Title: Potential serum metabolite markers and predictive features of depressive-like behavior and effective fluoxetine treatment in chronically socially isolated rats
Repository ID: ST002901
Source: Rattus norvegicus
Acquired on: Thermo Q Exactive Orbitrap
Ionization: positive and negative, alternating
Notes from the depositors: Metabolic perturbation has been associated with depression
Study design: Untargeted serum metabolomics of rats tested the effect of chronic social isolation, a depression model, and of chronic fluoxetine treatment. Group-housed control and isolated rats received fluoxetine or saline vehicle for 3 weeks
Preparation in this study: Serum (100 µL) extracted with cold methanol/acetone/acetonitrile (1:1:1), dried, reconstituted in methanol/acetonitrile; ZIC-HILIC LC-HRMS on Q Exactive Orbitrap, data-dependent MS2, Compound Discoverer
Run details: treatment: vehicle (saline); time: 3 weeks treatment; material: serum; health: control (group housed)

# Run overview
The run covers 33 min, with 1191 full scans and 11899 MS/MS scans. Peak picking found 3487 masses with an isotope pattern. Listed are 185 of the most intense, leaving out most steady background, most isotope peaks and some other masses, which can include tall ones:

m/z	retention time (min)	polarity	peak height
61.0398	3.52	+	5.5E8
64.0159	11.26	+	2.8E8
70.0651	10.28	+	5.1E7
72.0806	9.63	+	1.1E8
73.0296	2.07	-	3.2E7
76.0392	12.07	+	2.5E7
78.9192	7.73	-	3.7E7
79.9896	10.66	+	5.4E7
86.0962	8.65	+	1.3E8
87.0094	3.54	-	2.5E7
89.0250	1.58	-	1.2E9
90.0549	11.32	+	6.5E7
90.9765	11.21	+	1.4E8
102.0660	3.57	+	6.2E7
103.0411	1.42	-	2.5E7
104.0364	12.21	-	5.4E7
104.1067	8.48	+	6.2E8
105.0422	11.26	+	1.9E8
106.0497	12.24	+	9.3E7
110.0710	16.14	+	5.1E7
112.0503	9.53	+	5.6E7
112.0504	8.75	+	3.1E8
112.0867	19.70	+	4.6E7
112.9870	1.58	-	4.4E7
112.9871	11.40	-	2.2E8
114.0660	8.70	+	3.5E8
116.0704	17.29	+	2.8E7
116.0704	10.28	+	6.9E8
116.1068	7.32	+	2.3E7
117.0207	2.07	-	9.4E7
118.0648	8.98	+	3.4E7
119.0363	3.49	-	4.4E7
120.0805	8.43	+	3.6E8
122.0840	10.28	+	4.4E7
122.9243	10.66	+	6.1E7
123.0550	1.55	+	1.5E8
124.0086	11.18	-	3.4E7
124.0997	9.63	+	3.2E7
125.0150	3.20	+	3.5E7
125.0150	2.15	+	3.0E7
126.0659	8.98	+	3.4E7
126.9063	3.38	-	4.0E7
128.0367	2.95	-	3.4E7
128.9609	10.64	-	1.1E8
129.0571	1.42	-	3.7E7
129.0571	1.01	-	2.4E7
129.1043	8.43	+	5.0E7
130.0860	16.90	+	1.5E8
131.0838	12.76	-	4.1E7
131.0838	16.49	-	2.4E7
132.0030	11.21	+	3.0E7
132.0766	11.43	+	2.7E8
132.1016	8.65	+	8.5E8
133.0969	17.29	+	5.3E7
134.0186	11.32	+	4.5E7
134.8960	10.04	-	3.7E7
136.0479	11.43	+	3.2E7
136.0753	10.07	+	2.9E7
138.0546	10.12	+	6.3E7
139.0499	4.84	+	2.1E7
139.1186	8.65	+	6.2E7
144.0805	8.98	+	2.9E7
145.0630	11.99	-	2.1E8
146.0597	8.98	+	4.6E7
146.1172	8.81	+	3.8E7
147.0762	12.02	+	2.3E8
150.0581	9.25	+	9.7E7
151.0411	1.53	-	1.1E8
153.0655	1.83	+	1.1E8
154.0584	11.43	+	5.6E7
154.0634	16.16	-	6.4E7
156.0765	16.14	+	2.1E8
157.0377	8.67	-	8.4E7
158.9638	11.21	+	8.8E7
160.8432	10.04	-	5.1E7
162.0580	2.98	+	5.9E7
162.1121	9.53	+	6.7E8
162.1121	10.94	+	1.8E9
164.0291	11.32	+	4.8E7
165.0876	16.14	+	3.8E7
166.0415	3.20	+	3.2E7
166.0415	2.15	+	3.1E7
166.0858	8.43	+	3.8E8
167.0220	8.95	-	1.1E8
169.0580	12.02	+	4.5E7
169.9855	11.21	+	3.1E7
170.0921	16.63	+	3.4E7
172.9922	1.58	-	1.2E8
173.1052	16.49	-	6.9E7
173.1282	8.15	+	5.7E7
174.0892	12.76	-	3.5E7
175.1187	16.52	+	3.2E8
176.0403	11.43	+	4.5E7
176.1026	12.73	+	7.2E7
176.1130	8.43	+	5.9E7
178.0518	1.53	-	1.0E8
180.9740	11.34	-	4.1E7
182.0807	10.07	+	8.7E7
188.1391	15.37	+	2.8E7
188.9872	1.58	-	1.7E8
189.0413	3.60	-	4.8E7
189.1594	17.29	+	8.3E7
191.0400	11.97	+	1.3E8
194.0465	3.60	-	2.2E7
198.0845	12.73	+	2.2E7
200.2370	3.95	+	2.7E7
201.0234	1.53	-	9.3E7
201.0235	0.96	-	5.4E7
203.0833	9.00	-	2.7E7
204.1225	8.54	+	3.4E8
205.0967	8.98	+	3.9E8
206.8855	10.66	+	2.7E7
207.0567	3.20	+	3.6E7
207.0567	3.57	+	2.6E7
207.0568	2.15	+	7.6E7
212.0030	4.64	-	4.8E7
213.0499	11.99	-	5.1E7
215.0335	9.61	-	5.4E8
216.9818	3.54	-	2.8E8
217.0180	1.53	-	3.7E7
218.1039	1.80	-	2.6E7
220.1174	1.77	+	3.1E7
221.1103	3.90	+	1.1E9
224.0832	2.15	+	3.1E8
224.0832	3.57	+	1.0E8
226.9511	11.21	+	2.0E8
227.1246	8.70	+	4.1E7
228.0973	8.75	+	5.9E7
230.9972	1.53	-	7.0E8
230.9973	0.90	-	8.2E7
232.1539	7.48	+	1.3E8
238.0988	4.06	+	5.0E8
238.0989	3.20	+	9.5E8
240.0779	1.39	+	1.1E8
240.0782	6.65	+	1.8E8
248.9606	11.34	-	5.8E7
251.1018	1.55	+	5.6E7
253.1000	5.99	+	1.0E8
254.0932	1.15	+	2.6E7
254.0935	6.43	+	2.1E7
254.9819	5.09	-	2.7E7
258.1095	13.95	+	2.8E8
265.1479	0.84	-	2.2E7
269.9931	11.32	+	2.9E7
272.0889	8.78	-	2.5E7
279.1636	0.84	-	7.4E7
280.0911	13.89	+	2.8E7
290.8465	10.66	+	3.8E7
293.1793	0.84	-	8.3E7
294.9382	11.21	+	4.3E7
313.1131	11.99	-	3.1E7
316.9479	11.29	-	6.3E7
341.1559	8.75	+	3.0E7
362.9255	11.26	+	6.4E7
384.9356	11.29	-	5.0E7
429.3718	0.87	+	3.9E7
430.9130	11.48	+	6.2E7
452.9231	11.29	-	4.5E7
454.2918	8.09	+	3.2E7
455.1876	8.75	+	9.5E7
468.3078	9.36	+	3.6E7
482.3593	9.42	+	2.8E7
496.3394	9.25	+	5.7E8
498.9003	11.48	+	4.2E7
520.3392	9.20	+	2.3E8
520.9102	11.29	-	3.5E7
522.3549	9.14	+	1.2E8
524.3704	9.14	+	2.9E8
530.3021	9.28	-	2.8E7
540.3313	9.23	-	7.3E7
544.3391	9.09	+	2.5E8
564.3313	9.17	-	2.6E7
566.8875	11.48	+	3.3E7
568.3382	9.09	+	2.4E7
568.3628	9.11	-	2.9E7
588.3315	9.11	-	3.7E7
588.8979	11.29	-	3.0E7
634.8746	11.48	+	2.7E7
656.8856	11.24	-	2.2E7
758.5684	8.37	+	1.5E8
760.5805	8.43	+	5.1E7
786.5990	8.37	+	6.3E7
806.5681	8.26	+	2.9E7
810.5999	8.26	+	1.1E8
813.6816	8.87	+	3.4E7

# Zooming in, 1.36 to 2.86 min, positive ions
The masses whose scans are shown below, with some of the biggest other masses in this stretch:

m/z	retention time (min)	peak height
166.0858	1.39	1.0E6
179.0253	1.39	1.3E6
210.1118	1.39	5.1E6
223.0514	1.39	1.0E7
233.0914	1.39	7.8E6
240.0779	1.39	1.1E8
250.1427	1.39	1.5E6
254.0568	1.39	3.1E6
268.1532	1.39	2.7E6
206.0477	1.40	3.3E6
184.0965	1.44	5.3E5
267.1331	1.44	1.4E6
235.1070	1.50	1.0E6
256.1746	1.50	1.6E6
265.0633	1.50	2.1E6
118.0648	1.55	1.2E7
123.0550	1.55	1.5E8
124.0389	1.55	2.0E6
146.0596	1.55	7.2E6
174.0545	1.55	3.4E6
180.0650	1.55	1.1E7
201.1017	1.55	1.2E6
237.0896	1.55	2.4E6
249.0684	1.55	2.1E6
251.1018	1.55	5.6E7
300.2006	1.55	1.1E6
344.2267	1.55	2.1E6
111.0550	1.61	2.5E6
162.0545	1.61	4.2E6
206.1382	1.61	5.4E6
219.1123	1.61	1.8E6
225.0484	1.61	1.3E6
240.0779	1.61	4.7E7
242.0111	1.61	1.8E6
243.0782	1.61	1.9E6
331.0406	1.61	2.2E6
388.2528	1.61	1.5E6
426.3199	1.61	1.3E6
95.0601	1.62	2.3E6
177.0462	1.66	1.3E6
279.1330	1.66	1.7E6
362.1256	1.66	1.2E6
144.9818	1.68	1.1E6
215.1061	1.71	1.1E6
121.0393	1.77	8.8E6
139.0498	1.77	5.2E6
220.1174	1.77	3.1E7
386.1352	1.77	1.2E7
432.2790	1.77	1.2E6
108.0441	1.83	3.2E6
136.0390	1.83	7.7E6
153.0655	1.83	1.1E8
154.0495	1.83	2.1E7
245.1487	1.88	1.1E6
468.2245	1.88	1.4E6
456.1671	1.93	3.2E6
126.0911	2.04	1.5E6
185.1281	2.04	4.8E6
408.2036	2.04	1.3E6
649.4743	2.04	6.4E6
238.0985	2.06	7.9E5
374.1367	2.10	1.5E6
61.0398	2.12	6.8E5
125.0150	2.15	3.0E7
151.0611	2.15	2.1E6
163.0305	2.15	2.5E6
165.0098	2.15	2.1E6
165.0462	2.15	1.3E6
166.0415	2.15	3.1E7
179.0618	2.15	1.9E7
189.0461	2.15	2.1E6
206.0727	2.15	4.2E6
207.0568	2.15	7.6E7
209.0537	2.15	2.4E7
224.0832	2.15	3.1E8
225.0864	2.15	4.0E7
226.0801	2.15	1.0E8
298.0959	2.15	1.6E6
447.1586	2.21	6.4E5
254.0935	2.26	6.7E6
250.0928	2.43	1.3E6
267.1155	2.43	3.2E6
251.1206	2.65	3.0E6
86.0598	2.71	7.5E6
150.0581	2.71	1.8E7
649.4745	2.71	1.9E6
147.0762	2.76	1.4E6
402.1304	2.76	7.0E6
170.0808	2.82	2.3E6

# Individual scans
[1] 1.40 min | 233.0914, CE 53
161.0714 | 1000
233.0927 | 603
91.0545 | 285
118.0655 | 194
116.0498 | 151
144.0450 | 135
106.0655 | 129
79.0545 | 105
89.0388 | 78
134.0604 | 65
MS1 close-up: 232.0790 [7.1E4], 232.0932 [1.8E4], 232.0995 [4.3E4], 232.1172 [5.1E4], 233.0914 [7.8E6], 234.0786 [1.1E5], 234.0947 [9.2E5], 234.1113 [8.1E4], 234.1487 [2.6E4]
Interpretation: Likely formula C12H12N2O3 ([M+H]+, ion C12H13N2O3+). Confidence 1.00.
Candidates for C12H12N2O3 [M+H]+, with the chance of each: 3-(8-methyl-4-oxoquinazolin-3-yl)propanoic acid, Cc1cccc2c(=O)n(CCC(=O)O)cnc12 0.44; 3-(6-methyl-4-oxoquinazolin-3-yl)propanoic acid, Cc1ccc2ncn(CCC(=O)O)c(=O)c2c1 0.06; 3-(5-methyl-4-oxoquinazolin-3-yl)propanoic acid, Cc1cccc2ncn(CCC(=O)O)c(=O)c12 0.04; none of these 0.46

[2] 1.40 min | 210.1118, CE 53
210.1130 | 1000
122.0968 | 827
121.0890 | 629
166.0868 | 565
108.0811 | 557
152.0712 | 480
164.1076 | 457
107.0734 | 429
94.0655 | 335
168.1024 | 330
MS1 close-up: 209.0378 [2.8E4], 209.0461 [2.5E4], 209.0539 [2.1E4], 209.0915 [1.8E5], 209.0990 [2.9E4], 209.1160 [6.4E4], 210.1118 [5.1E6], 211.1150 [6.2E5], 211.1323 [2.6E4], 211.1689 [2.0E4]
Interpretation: Likely formula C11H15NO3 ([M+H]+, ion C11H16NO3+). Confidence 0.76.

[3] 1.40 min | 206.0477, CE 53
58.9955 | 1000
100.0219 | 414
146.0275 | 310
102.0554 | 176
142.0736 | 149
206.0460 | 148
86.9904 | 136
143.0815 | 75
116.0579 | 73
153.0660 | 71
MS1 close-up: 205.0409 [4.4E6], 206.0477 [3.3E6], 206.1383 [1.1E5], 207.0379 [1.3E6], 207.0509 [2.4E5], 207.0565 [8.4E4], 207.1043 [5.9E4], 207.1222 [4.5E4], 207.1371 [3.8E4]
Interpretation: Likely formula C7H11NO4S ([M+H]+, ion C7H12NO4S+). Confidence 0.99. Likely class: Carboxylic acids and derivatives.

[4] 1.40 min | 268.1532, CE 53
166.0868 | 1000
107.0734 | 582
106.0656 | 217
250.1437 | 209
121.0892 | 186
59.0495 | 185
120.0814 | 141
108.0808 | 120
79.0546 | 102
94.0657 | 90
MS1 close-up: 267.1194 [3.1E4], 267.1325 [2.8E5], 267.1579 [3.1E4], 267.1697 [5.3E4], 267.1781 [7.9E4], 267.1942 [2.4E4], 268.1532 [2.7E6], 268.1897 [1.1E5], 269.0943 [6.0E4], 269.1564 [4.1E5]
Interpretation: Best formula C14H21NO4 as [M+H]+; not identified further.

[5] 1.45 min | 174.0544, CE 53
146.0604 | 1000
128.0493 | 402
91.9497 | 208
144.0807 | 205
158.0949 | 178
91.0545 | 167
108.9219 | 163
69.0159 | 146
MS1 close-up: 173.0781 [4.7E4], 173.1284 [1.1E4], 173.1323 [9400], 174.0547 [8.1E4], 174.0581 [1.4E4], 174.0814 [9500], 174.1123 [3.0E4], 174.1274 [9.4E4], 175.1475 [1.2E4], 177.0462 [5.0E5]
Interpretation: Likely formula C10H7NO2 ([M+H]+, ion C10H8NO2+). Confidence 0.97.
Candidates for C10H7NO2 [M+H]+, with the chance of each: 1-Nitroso-2-naphthol, O=Nc1c(O)ccc2ccccc12 0.28; 2-quinolinecarboxylic acid, O=C(O)c1ccc2ccccc2n1 0.07; Quinoline-3-carboxylic acid, O=C(O)c1cnc2ccccc2c1 0.04; none of these 0.61

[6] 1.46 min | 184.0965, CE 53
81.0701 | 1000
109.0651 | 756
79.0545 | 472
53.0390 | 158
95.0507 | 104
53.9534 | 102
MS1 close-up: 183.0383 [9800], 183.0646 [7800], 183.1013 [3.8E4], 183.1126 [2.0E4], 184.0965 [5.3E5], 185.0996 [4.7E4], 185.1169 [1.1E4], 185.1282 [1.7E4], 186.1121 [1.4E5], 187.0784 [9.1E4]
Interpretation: The ion is C9H14NO3+. Confidence 1.00. Likely class: Carboxylic acids and derivatives.

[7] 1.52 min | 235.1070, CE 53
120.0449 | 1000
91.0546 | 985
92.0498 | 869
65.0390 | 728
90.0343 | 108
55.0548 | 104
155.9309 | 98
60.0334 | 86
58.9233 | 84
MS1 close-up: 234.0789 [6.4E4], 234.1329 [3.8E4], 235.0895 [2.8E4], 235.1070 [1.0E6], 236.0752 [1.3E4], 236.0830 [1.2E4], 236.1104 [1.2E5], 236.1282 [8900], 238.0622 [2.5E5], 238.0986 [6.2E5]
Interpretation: Ion formula probably C12H15N2O3+. Confidence 0.60.

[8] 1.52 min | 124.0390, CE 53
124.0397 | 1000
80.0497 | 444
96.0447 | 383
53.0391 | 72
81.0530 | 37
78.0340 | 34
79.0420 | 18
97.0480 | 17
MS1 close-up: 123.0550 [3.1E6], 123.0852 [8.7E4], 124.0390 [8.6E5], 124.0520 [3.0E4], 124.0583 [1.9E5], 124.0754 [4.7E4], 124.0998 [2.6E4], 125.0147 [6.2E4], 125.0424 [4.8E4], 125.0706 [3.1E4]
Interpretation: Fragments: 96.0447 C5H6NO+, 80.0497 C5H6N+, 78.0340 C5H4N+, 53.0391 C4H5+. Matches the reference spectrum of nicotinic acid. Formula C6H5NO2, ion [M+H]+, structure O=C(O)c1cccnc1. The isomer Isonicotinic acid (O=C(O)c1ccncc1) fits about as well. (Organoheterocyclic compounds > Pyridines and derivatives)

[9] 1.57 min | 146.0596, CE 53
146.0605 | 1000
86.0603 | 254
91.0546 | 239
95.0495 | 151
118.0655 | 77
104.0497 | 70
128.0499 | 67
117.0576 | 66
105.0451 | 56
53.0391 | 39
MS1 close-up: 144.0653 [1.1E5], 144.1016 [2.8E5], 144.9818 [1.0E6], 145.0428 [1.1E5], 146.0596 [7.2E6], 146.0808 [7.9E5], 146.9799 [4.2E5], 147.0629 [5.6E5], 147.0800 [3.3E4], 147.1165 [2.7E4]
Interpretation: Neutral losses: H2O to 128.0499, CO to 118.0655, C2H2O to 104.0497. Peaks explained: 118.0655 C8H8N+, 91.0546 C7H7+. The ion is C9H8NO+. May be an in-source fragment. Confidence 1.00.

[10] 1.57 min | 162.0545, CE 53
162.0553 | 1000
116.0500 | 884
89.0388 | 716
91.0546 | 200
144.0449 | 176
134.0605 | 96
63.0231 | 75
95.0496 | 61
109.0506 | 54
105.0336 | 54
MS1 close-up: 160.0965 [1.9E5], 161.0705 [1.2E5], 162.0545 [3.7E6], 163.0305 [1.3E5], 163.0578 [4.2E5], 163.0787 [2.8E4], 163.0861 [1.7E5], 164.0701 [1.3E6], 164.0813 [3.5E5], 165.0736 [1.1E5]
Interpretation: Neutral losses: H2O to 144.0449, CO to 134.0605, CH2O2 to 116.0500. Peaks explained: 116.0500 C8H6N+, 89.0388 C7H5+. [M+H]+ of C9H7NO2; best candidate, uncertain: 2,4-Quinolinediol, Oc1cc(O)c2ccccc2n1. Confidence 0.61. Likely class: Quinolines and derivatives.
Candidates for C9H7NO2 [M+H]+, with the chance of each: 2,4-Quinolinediol, Oc1cc(O)c2ccccc2n1 0.61; 2,8-Quinolinediol, O=c1ccc2cccc(O)c2[nH]1 0.04; none of these 0.35

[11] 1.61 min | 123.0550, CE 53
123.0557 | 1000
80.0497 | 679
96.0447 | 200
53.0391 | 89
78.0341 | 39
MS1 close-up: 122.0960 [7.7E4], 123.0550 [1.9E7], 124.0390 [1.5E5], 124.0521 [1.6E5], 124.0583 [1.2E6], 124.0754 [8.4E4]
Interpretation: Putatively Nicotinamide (C6H6N2O, [M+H]+): NC(=O)c1cccnc1 Stereochemistry is not determined.

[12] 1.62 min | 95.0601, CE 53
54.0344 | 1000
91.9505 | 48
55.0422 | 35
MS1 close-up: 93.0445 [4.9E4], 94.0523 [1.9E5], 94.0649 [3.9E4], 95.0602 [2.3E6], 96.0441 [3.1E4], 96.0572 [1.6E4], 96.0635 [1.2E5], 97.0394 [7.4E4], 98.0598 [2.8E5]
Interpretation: The ion is C5H7N2+. Confidence 1.00.

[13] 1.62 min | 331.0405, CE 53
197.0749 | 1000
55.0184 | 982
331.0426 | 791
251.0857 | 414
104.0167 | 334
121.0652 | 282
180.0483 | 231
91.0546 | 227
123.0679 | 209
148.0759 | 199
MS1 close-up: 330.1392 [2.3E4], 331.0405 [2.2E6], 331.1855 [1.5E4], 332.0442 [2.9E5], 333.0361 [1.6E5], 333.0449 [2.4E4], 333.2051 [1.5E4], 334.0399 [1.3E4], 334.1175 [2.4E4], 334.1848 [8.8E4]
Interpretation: Neutral losses: SO3 to 251.0857. Likely formula C12H14N2O5S2 ([M+H]+, ion C12H15N2O5S2+). Confidence 0.74.
Candidates for C12H14N2O5S2 [M+H]+, with the chance of each: Cc1ccc(OS(=O)(=O)O)c(C)c1NC1=NC(=O)CCS1 (in silico) 0.09; Cc1cc(OS(=O)(=O)O)cc(C)c1NC1=NC(=O)CCS1 (in silico) 0.06; none of these 0.85

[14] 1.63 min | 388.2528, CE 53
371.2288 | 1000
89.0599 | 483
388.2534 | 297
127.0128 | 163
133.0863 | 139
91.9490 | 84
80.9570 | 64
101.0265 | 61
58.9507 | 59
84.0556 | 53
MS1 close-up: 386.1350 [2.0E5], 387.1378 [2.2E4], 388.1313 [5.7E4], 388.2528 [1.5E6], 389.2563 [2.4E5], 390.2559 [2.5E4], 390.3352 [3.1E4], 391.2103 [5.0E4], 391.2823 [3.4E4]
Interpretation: Neutral losses: NH3 to 371.2288. Likely Octaethylene glycol, OCCOCCOCCOCCOCCOCCOCCOCCO (C16H34O9, [M+NH4]+). Confidence 0.73. Likely class: Organooxygen compounds.
Candidates for C16H34O9 [M+NH4]+, with the chance of each: Octaethylene glycol, OCCOCCOCCOCCOCCOCCOCCOCCO 0.73; none of these 0.27

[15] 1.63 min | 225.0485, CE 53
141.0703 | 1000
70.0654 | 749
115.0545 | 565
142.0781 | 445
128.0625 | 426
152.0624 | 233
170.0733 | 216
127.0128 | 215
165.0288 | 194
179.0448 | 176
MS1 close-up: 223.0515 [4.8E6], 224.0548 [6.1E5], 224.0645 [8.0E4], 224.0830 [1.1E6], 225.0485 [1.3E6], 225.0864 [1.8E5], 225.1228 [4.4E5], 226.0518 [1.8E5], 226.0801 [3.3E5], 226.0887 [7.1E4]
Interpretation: Neutral losses: CH2O2 to 179.0448, C2H4O2 to 165.0288. Tentative formulas, best first: C13H9N2S+, score 0.34.

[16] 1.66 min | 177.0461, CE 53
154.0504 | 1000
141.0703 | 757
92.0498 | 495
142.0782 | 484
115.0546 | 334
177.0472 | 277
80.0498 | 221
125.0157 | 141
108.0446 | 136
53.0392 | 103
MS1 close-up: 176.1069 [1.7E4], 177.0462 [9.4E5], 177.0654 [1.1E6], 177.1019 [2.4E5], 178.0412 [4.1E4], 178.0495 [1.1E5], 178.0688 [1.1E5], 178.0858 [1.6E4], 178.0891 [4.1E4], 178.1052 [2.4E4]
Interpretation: Neutral losses: HCl to 141.0703. The ion is C11H10Cl+. This scan alone may not settle the call. The spectrum may be mixed.

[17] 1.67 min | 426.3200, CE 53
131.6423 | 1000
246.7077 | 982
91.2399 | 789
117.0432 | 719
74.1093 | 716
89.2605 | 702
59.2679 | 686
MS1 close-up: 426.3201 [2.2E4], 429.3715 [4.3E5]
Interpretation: The ion is C24H44NO5+. This scan alone may not settle the call. Some main peaks are unassigned, so the spectrum may be mixed.

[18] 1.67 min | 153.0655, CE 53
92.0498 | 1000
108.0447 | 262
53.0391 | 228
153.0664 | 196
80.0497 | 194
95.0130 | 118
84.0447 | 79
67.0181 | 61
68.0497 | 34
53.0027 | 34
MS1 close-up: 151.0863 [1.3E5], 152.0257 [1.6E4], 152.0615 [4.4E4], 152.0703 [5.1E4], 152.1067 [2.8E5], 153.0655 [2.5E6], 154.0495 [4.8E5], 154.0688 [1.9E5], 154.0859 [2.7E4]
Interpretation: Level 2: C7H8N2O2 | [M+H]+ | Cn1ccc(=O)c(C(=N)O)c1. Compound class: Organoheterocyclic compounds / Pyridines and derivatives.

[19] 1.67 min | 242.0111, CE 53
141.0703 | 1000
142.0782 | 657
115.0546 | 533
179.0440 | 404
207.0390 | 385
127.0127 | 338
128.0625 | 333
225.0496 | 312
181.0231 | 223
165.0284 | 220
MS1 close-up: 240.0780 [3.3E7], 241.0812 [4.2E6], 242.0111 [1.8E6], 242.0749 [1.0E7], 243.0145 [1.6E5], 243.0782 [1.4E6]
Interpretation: The ion is C9H8NO5S+. This scan alone may not settle the call. Some main peaks are unassigned, so the spectrum may be mixed. The spectrum may be mixed.

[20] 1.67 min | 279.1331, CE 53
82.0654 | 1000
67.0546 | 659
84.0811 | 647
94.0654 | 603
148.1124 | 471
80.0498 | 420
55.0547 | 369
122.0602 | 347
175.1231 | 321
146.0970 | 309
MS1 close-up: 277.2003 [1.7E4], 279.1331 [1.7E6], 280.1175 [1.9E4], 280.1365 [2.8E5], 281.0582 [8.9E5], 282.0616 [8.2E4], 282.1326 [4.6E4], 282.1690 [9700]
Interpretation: The ion is C14H19N2O4+. Another ion of the same compound would help confirm this. Confidence 0.90.

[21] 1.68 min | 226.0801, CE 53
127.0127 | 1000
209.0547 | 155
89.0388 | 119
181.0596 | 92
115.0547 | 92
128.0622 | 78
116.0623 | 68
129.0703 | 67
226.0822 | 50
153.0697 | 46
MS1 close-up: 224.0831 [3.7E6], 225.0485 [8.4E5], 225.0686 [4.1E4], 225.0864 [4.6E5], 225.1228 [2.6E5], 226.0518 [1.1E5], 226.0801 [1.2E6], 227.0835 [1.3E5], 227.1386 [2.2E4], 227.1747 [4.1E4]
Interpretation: Neutral losses: NH3 to 209.0547. The ion is C12H15ClNO+. The selected precursor is its M+2 isotope peak.

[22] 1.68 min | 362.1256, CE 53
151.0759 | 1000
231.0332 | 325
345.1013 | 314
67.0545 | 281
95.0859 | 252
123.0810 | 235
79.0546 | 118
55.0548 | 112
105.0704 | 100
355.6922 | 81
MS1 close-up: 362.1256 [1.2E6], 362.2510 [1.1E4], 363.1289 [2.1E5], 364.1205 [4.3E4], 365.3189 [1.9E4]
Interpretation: Neutral losses: NH3 to 345.1013. Assigned product ions: 345.1013 C15H21O7S+, 231.0332 C9H11O5S+, 151.0759 C9H11O2+, 67.0545 C5H7+. [M+NH4]+ of C15H20O7S; best candidate, uncertain: gamma-CEHC sulfate, Cc1c(OS(=O)(=O)O)cc2c(c1C)OC(C)(CCC(=O)O)CC2. Confidence 0.54.
Candidates for C15H20O7S [M+NH4]+, with the chance of each: gamma-CEHC sulfate, Cc1c(OS(=O)(=O)O)cc2c(c1C)OC(C)(CCC(=O)O)CC2 0.54; none of these 0.46

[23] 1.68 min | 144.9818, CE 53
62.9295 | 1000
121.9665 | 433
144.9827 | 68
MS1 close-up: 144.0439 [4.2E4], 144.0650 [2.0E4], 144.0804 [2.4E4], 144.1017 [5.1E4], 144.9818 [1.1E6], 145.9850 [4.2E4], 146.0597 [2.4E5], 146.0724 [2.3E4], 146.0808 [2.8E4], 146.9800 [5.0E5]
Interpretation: Reads as inorganic or metal-containing ion. Confidence 0.80.

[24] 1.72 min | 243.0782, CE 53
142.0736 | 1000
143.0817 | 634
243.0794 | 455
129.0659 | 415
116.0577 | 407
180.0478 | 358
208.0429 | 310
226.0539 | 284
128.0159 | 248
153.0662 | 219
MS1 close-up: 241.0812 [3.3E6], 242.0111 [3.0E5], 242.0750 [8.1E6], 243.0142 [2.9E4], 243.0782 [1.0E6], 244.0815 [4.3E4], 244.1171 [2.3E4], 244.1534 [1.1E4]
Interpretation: Neutral losses: NH3 to 226.0539, H2O + NH3 to 208.0429.

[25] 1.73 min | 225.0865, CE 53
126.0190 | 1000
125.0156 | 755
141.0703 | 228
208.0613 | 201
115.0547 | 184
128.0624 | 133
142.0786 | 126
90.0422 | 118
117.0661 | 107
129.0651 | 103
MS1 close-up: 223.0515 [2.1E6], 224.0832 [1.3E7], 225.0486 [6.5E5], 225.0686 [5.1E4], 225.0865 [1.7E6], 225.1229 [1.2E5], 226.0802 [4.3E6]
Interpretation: Neutral losses: NH3 to 208.0613. The ion is C12H15ClNO+. The selected precursor is its M+1 isotope peak.

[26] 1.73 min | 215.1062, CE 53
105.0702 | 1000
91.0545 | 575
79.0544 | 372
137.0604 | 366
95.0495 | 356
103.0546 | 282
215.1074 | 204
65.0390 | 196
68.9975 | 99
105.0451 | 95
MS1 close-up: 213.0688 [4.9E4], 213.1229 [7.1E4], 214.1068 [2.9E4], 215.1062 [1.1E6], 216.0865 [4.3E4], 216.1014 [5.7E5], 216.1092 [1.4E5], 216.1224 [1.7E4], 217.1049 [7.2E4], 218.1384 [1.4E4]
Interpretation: The ion is C14H15O2+. Confidence 1.00. Likely class: Stilbenes.

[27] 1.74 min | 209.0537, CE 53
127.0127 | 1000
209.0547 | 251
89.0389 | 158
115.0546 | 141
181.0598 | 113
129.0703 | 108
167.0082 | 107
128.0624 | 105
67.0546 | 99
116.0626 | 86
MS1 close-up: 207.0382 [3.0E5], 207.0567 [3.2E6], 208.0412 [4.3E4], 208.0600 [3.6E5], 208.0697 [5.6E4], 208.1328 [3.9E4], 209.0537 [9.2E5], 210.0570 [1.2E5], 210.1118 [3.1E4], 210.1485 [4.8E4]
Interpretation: Neutral losses: CO to 181.0598, C3H6 to 167.0082. The ion is C12H12ClO+. The selected precursor is its M+2 isotope peak.

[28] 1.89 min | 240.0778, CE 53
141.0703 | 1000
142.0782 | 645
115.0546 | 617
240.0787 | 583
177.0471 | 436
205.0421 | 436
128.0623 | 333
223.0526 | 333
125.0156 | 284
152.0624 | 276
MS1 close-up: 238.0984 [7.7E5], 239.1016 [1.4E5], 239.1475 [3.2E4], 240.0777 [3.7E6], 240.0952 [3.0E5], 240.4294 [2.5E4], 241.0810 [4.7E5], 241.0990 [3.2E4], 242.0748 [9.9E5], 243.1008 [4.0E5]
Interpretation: The ion is C12H15ClNO2+. Confidence 0.99. Likely class: Benzene and substituted derivatives.

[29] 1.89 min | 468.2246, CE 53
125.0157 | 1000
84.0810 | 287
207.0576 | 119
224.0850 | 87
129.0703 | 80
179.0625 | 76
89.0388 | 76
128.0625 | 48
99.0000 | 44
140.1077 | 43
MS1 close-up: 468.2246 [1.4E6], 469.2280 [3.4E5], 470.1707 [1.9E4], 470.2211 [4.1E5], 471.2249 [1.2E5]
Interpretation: Tentative formulas, best first: C22H35N3O6P+, score 0.12.

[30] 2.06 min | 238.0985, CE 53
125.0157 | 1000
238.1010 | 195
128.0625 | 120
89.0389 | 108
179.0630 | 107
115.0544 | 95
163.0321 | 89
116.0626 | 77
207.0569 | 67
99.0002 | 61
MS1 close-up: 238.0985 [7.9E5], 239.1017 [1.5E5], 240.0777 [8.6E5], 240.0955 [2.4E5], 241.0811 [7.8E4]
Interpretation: Peaks explained: 179.0630 C11H12Cl+, 125.0157 C7H6Cl+, 115.0544 C9H7+, 89.0389 C7H5+. The ion is C13H17ClNO+. Confidence 1.00. Likely class: Benzene and substituted derivatives.

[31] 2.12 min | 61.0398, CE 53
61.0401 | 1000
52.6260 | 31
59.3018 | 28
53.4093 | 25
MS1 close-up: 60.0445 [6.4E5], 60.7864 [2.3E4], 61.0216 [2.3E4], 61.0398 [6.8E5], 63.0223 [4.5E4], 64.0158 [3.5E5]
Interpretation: Ion formula probably CH5N2O+. May be an in-source fragment.

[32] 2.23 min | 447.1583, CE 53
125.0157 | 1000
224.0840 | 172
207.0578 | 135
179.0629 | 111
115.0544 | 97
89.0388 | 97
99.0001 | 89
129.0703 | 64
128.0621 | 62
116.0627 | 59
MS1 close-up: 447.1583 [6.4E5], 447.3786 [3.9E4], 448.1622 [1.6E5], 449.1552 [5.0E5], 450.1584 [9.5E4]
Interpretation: Assigned product ions: 224.0840 C12H15ClNO+, 207.0578 C12H12ClO+, 125.0157 C7H6Cl+. The ion is C24H29Cl2N2O2+. Confidence 0.96.

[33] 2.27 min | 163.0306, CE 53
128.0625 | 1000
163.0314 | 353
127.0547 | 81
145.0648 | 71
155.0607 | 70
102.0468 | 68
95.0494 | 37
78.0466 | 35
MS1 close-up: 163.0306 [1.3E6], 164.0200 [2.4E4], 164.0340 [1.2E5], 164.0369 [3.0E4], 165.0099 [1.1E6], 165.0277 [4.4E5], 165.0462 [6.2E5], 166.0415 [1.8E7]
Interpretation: Likely formula C10H7Cl ([M+H]+, ion C10H8Cl+). Confidence 0.98.

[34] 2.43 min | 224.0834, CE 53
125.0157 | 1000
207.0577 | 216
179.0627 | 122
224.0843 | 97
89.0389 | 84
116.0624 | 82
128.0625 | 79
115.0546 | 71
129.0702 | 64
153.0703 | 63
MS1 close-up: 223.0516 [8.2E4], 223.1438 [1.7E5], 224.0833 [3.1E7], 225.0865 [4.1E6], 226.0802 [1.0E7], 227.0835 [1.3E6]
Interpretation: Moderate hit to Norketamine, C1CCCC(=O)C1(N)c1ccccc1Cl; C12H14ClNO as [M+H]+. The formula is firmer than the structure.

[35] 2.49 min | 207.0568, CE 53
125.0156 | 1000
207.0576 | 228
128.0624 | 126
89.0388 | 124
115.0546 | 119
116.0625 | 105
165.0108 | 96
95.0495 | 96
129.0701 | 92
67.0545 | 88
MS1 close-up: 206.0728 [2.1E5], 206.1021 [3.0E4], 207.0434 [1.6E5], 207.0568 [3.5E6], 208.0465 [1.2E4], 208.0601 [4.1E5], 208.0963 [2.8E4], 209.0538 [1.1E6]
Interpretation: Comes out with scan 34, and together they fit one molecule, C12H14ClNO, as [M+H]+ there and [M+H-NH3]+ here. That would make the ion C12H12ClO+.

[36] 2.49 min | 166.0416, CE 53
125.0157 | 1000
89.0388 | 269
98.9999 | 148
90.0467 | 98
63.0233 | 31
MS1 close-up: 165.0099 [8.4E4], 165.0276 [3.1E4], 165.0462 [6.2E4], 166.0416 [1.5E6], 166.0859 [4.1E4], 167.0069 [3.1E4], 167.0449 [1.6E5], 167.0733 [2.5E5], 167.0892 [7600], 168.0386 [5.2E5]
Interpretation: Assigned product ions: 125.0157 C7H6Cl+, 98.9999 C5H4Cl+, 89.0388 C7H5+. The ion is C9H9ClN+. Confidence 0.99. Likely class: Benzene and substituted derivatives.

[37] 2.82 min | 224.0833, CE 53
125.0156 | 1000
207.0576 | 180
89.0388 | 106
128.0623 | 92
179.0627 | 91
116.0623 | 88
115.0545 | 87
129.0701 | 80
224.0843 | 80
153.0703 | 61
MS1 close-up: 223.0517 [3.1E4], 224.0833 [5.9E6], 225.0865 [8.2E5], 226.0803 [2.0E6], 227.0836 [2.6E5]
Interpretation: C12H14ClNO, [M+H]+: Norketamine or an isomer (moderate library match). NC1(c2ccccc2Cl)CCCCC1=O

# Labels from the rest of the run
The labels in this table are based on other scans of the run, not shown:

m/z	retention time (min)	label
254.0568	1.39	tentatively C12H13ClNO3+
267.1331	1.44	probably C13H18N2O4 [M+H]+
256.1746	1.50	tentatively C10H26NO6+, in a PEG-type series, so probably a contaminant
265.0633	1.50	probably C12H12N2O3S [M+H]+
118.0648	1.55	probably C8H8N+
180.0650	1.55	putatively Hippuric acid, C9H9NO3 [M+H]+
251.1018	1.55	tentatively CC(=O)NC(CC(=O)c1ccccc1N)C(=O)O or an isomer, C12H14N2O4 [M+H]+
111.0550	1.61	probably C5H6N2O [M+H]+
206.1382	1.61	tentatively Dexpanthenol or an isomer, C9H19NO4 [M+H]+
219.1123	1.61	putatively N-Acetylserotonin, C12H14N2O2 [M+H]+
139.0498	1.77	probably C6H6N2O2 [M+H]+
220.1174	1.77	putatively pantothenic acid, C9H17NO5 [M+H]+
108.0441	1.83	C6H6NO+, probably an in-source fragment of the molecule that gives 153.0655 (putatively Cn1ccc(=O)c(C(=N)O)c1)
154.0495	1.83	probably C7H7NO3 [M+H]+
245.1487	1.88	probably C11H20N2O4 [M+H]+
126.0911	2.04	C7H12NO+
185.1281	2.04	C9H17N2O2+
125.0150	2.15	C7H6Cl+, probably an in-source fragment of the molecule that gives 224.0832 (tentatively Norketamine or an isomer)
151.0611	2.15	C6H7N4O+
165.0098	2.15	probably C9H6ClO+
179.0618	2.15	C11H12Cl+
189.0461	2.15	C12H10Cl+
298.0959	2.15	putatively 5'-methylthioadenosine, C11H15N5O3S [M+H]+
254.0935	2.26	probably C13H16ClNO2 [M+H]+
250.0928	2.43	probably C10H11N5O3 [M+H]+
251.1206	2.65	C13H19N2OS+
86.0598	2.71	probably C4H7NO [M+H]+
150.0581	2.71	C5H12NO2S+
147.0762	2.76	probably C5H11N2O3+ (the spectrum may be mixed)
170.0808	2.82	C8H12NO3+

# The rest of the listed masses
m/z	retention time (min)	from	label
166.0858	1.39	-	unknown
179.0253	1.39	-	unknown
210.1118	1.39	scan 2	probably C11H15NO3 [M+H]+
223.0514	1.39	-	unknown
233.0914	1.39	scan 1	probably C12H12N2O3 [M+H]+
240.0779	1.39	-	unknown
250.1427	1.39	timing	probably [M+H-H2O]+ of the molecule that gives 268.1532 (C14H21NO4)
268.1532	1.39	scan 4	probably C14H21NO4 [M+H]+
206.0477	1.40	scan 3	probably C7H11NO4S [M+H]+
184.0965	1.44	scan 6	C9H14NO3+
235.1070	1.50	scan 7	tentatively C12H15N2O3+
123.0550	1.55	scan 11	putatively Nicotinamide, C6H6N2O [M+H]+
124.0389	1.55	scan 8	putatively nicotinic acid or an isomer, C6H5NO2 [M+H]+
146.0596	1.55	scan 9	C9H8NO+
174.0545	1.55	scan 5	probably C10H7NO2 [M+H]+
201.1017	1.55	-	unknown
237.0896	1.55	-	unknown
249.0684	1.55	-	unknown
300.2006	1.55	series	likely a PEG-type polymer or detergent, one of a series with steps of C2H4O
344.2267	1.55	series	likely a PEG-type polymer or detergent, one of a series with steps of C2H4O
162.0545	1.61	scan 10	tentatively 2,4-Quinolinediol, C9H7NO2 [M+H]+
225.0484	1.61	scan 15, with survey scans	probably an isotope peak of 223.0515
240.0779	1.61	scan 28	C12H15ClNO2+
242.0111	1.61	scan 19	probably C9H8NO5S+ (the spectrum may be mixed)
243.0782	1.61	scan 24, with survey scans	probably an isotope peak of 240.0779
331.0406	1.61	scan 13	probably C12H14N2O5S2 [M+H]+
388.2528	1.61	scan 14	likely Octaethylene glycol, C16H34O9 [M+NH4]+, usually a lab contaminant
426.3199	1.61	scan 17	probably C24H44NO5+ (the spectrum may be mixed)
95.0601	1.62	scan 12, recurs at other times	C5H7N2+ (perhaps background, or a peak's tail)
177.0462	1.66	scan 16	probably C11H10Cl+ (the spectrum may be mixed)
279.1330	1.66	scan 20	probably C14H19N2O4+
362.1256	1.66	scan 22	tentatively gamma-CEHC sulfate, C15H20O7S [M+NH4]+
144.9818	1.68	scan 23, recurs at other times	probably an inorganic or metal-containing ion (perhaps background, or a peak's tail)
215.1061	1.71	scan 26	C14H15O2+
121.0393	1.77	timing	probably [M+H-H2O]+ of the molecule that gives 139.0498 (C6H6N2O2)
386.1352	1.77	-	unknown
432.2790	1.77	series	likely a PEG-type polymer or detergent, one of a series with steps of C2H4O
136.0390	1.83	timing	probably [M+H-H2O]+ of the molecule that gives 154.0495 (C7H7NO3)
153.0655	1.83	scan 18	putatively Cn1ccc(=O)c(C(=N)O)c1, C7H8N2O2 [M+H]+
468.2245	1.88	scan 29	unknown
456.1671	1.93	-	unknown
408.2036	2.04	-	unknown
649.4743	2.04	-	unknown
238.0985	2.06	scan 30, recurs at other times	C13H17ClNO+ (perhaps background, or a peak's tail)
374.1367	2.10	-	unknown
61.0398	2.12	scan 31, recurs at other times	tentatively CH5N2O+ (perhaps background, or a peak's tail)
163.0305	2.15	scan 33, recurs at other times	probably C10H7Cl [M+H]+ (perhaps background, or a peak's tail)
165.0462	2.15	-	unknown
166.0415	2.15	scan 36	C9H9ClN+
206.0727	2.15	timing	probably [M+H-H2O]+ of the molecule that gives 224.0832 (tentatively Norketamine or an isomer)
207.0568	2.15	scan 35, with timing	probably [M+H-NH3]+ of the molecule that gives 224.0832 (tentatively Norketamine or an isomer)
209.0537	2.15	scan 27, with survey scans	probably an isotope peak of 207.0568
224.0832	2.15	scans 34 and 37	tentatively Norketamine or an isomer, C12H14ClNO [M+H]+
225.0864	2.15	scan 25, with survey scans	probably an isotope peak of 224.0832
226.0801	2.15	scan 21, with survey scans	probably an isotope peak of 224.0832
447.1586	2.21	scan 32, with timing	probably [2M+H]+ of the molecule that gives 224.0832 (tentatively Norketamine or an isomer)
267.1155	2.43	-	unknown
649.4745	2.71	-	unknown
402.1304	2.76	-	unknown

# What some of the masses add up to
- At 1.39 min, 2 masses probably come from one molecule, C14H21NO4: 268.1532 [M+H]+ and 250.1427 [M+H-H2O]+.
- At 1.77 min, 2 masses probably come from one molecule, C6H6N2O2: 139.0498 [M+H]+ and 121.0393 [M+H-H2O]+.
- At 1.83 min, 2 masses probably come from one molecule, putatively Cn1ccc(=O)c(C(=N)O)c1 (C7H8N2O2): 153.0655 [M+H]+ and 108.0441 fragment.
- At 1.83 min, 2 masses probably come from one molecule, C7H7NO3: 154.0495 [M+H]+ and 136.0390 [M+H-H2O]+.
- At 2.15 min, 5 masses probably come from one molecule, tentatively Norketamine or an isomer (C12H14ClNO): 224.0832 [M+H]+, 206.0727 [M+H-H2O]+, 447.1586 [2M+H]+, 207.0568 [M+H-NH3]+ and 125.0150 fragment.